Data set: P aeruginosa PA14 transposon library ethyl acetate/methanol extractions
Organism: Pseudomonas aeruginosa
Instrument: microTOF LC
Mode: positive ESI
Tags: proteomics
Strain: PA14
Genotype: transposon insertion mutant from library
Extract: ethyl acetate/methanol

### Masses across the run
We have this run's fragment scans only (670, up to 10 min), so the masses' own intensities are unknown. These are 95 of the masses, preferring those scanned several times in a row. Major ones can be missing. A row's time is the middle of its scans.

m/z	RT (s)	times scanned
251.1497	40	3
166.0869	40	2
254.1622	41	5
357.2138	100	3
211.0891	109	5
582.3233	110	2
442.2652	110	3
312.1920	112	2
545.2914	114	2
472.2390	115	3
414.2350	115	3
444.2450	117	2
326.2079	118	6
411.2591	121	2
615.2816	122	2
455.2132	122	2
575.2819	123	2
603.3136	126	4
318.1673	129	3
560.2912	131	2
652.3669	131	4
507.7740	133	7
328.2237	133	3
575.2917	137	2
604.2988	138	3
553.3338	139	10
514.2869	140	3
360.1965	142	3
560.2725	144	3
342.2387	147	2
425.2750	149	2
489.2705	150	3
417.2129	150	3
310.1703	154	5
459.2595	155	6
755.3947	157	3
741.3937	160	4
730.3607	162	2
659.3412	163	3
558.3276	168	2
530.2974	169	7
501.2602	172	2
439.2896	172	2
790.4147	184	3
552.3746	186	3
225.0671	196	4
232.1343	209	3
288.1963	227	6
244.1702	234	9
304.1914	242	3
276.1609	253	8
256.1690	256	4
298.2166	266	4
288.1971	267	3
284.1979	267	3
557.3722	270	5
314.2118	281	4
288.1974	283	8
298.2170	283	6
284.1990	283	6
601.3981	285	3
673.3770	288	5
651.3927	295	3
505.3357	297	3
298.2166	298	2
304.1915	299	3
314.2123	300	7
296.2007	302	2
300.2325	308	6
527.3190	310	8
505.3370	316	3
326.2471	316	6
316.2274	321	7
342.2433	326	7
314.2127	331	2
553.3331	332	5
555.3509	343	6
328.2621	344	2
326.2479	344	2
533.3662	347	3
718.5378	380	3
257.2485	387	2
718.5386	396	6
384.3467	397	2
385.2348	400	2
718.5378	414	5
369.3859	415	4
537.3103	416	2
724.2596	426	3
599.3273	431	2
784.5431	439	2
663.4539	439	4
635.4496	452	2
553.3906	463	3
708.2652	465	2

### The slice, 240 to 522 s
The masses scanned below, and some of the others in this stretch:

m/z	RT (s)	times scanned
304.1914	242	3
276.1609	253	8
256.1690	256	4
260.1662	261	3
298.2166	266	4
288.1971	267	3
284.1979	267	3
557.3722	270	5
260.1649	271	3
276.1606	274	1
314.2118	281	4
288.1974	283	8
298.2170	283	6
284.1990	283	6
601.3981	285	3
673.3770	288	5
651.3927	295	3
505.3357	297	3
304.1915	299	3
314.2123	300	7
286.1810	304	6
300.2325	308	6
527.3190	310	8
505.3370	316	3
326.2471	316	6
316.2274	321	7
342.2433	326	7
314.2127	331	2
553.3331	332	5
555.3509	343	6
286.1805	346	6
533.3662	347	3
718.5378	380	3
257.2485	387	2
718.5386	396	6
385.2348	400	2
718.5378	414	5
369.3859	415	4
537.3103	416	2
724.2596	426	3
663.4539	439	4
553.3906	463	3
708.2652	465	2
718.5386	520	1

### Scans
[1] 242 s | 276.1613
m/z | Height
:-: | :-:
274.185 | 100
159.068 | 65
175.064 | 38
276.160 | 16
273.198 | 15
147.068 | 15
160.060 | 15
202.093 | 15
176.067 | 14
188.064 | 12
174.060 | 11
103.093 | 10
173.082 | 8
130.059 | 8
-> Ion formula probably C16H22NO3+. This scan alone may not settle the call. Much of the strong signal is not assigned to this ion.

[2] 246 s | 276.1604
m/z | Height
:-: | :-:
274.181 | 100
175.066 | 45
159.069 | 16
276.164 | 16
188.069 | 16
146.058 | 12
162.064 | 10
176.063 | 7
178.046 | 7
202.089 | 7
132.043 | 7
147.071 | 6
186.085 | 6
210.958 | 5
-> Ion formula probably C16H22NO3+. This scan alone may not settle the call. Much of the strong signal is not assigned to this ion.

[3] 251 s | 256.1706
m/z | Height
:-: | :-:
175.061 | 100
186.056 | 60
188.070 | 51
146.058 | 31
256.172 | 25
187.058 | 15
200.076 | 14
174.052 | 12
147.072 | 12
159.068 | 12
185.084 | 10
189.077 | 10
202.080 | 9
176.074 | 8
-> Composition C17H22NO+; not identified further. This scan alone may not settle the call. Much of the strong signal is not assigned to this ion.

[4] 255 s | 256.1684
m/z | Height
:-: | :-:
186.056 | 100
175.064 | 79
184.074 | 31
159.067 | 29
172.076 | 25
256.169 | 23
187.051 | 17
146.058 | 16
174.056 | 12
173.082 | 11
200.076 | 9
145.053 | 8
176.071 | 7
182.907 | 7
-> Likely calcium adduct ion: CaC13H28O2+.

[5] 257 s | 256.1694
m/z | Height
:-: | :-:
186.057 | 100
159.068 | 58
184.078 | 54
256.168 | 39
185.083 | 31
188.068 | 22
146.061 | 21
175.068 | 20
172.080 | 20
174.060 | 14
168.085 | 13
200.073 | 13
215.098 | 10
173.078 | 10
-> Ion formula probably C17H22NO+. Much of the strong signal is not assigned to this ion.

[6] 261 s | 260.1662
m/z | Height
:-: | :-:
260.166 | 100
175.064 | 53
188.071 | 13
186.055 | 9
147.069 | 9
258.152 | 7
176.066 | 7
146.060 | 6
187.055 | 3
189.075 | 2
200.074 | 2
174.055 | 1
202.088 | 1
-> Likely formula C16H21NO2 ([M+H]+, ion C16H22NO2+).
Chance of each structure for C16H21NO2 [M+H]+: 2-heptyl-3-hydroxy-4(1H)-Quinolone, CCCCCCCc1nc2ccccc2c(O)c1O (39%); not listed (61%)
Fragment ions: 146.060 = C9H8NO+; 188.071 = C11H10NO2+; 260.166 = C16H22NO2+ precursor

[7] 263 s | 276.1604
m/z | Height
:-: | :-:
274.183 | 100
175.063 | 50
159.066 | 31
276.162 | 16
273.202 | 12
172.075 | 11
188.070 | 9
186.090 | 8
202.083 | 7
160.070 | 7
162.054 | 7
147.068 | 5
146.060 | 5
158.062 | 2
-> Ion formula probably C16H22NO3+. This scan alone may not settle the call.

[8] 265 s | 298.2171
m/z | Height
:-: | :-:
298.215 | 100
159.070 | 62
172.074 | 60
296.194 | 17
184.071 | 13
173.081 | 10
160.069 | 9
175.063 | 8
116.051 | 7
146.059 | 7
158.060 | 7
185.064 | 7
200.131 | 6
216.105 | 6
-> Ion formula probably C20H28NO+. This scan alone may not settle the call.

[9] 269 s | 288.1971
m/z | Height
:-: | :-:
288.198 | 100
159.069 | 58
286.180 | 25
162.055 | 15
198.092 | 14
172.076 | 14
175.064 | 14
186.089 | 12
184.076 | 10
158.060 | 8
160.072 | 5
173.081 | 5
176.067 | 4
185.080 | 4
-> Ion formula probably C18H26NO2+.
Fragment ions: 158.060 = C10H8NO+; 162.055 = C9H8NO2+; 172.076 = C11H10NO+; 186.089 = C12H12NO+; 288.198 = C18H26NO2+ precursor

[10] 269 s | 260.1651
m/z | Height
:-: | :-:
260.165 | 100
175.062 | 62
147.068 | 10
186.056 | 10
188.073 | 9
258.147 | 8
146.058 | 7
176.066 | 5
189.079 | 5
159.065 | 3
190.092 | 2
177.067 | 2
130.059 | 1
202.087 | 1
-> Likely formula C16H21NO2 ([M+H]+, ion C16H22NO2+).
Chance of each structure for C16H21NO2 [M+H]+: 2-heptyl-3-hydroxy-4(1H)-Quinolone, CCCCCCCc1nc2ccccc2c(O)c1O (38%); not listed (62%)
Fragment ions: 146.058 = C9H8NO+; 260.165 = C16H22NO2+ precursor

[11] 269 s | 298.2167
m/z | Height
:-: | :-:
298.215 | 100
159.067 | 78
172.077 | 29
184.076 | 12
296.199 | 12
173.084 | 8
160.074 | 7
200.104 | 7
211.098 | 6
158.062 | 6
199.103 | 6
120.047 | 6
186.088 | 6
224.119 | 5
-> Likely formula C20H27NO ([M+H]+, ion C20H28NO+). Likely class: Quinolines and derivatives.
Fragment ions: 158.062 = C10H8NO+; 160.074 = C10H10NO+; 172.077 = C11H10NO+; 184.076 = C12H10NO+; 298.215 = C20H28NO+ precursor

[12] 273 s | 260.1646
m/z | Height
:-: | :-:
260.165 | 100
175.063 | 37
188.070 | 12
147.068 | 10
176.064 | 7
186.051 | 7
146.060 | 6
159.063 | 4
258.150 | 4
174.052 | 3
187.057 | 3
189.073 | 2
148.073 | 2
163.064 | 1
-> Likely formula C16H21NO2 ([M+H]+, ion C16H22NO2+).
Chance of each structure for C16H21NO2 [M+H]+: 2-heptyl-3-hydroxy-4(1H)-Quinolone, CCCCCCCc1nc2ccccc2c(O)c1O (38%); not listed (62%)
Fragment ions: 146.060 = C9H8NO+; 188.070 = C11H10NO2+; 260.165 = C16H22NO2+ precursor

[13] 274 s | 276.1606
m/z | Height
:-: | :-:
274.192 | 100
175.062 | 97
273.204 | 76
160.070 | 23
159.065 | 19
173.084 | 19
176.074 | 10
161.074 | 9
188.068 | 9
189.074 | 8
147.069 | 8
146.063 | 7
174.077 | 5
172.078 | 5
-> Ion formula probably C16H22NO3+. This scan alone may not settle the call. Much of the strong signal is not assigned to this ion.

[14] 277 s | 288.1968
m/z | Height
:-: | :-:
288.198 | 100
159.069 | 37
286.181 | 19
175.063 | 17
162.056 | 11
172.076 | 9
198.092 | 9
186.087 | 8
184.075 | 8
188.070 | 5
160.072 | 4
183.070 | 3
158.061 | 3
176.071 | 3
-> Composition C18H26NO2+; not identified further. Likely class: Quinolines and derivatives.
Fragment ions: 158.061 = C10H8NO+; 162.056 = C9H8NO2+; 172.076 = C11H10NO+; 176.071 = C10H10NO2+; 188.070 = C11H10NO2+; 288.198 = C18H26NO2+ precursor

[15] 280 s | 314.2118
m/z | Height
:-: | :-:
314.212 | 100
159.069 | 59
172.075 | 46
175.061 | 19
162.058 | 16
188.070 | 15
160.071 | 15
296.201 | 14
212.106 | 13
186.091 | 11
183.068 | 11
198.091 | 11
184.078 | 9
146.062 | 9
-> Likely formula C20H27NO2 ([M+H]+, ion C20H28NO2+). Likely class: Quinolines and derivatives.
Fragment ions: 172.075 = C11H10NO+; 184.078 = C12H10NO+; 186.091 = C12H12NO+; 188.070 = C11H10NO2+; 198.091 = C13H12NO+; 212.106 = C14H14NO+; 296.201 = C20H26NO+; 314.212 = C20H28NO2+ precursor

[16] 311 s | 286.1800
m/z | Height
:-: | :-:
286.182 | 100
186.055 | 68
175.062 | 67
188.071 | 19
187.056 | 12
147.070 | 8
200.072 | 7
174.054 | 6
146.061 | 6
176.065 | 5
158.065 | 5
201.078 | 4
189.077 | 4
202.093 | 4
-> Likely formula C18H23NO2 ([M+H]+, ion C18H24NO2+). Likely class: Quinolines and derivatives.
Fragment ions: 146.061 = C9H8NO+; 174.054 = C10H8NO2+; 186.055 = C11H8NO2+; 188.071 = C11H10NO2+; 200.072 = C12H10NO2+; 286.182 = C18H24NO2+ precursor

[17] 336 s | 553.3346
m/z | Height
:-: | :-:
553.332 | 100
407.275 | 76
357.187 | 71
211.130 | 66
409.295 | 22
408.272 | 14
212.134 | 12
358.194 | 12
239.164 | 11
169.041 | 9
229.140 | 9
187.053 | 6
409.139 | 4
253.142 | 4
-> Likely formula C28H50O9 ([M+Na]+, ion C28H50NaO9+). Likely class: Fatty Acyls.
Chance of each structure for C28H50O9 [M+Na]+: CCCCCCC=CCC(CC(=O)OC(CCCCCCC)CC(=O)O)OC1OC(C)C(O)C(O)C1O (19%); CCCCCCCC=CC(CC(=O)O)OC(=O)CC(CCCCCCC)OC1OC(C)C(O)C(O)C1O (in silico) (10%); not listed (71%)
Fragment ions: 211.130 = C10H20NaO3+; 229.140 = C10H22NaO4+; 407.275 = C22H40NaO5+; 553.332 = C28H50NaO9+ precursor

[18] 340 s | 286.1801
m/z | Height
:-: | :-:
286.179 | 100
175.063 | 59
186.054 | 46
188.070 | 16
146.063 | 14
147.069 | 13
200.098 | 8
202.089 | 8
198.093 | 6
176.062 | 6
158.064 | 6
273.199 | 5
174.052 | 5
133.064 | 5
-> Likely formula C18H23NO2 ([M+H]+, ion C18H24NO2+). Likely class: Quinolines and derivatives.
Fragment ions: 133.064 = C9H9O+; 186.054 = C11H8NO2+; 188.070 = C11H10NO2+; 198.093 = C13H12NO+

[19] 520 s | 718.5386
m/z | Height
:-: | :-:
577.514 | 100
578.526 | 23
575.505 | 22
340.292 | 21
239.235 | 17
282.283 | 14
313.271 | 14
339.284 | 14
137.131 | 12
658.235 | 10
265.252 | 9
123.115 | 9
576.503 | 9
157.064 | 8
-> Likely formula C39H76NO8P ([M+H]+, ion C39H77NO8P+). Likely class: Glycerophospholipids.
Fragment ions: 123.115 = C9H15+; 137.131 = C10H17+; 239.235 = C16H31O+; 265.252 = C18H33O+; 313.271 = C19H37O3+; 575.505 = C37H67O4+; 578.526 = C33H73NO4P+

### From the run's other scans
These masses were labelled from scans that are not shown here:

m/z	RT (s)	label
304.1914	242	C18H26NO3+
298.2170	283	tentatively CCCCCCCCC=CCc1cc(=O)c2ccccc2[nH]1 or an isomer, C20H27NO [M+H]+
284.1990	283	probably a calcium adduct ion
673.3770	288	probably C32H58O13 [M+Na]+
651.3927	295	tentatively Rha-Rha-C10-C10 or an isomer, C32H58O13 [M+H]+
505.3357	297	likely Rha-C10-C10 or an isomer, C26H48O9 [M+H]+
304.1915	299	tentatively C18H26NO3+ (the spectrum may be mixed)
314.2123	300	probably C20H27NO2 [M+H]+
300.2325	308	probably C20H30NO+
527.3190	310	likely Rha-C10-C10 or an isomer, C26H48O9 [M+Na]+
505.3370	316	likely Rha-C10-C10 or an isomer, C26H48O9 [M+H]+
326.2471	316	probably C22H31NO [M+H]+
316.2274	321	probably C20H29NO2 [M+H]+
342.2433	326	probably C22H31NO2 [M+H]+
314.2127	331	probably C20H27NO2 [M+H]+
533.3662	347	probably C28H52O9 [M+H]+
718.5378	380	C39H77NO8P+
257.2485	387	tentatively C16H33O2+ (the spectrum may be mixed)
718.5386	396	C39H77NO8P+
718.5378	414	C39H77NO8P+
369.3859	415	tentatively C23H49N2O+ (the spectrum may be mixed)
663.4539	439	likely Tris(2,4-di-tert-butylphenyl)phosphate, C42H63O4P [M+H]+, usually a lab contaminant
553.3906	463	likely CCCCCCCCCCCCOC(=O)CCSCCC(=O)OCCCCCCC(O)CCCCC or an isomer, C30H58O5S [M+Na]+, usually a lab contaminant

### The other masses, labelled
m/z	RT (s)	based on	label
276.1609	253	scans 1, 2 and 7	tentatively C16H22NO3+ (the spectrum may be mixed)
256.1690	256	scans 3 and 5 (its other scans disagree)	probably C17H22NO+ (the spectrum may be mixed)
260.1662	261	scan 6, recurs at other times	probably C16H21NO2 [M+H]+ (perhaps background, or a peak's tail)
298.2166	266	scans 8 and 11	probably C20H27NO [M+H]+
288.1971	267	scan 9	tentatively C18H26NO2+
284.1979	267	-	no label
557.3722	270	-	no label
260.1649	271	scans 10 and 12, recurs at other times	probably C16H21NO2 [M+H]+ (perhaps background, or a peak's tail)
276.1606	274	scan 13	tentatively C16H22NO3+ (the spectrum may be mixed)
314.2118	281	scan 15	probably C20H27NO2 [M+H]+
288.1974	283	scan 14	C18H26NO2+
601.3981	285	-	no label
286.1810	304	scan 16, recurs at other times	probably C18H23NO2 [M+H]+ (perhaps background, or a peak's tail)
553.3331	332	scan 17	probably C28H50O9 [M+Na]+
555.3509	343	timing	probably [M+Na]+ of the molecule that gives 533.3662 (C28H52O9)
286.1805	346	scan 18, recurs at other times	probably C18H23NO2 [M+H]+ (perhaps background, or a peak's tail)
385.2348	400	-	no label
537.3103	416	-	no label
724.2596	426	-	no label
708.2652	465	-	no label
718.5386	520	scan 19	probably C39H76NO8P [M+H]+

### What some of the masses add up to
- At 347 s, 2 masses probably come from one molecule, C28H52O9: 533.3662 [M+H]+ and 555.3509 [M+Na]+.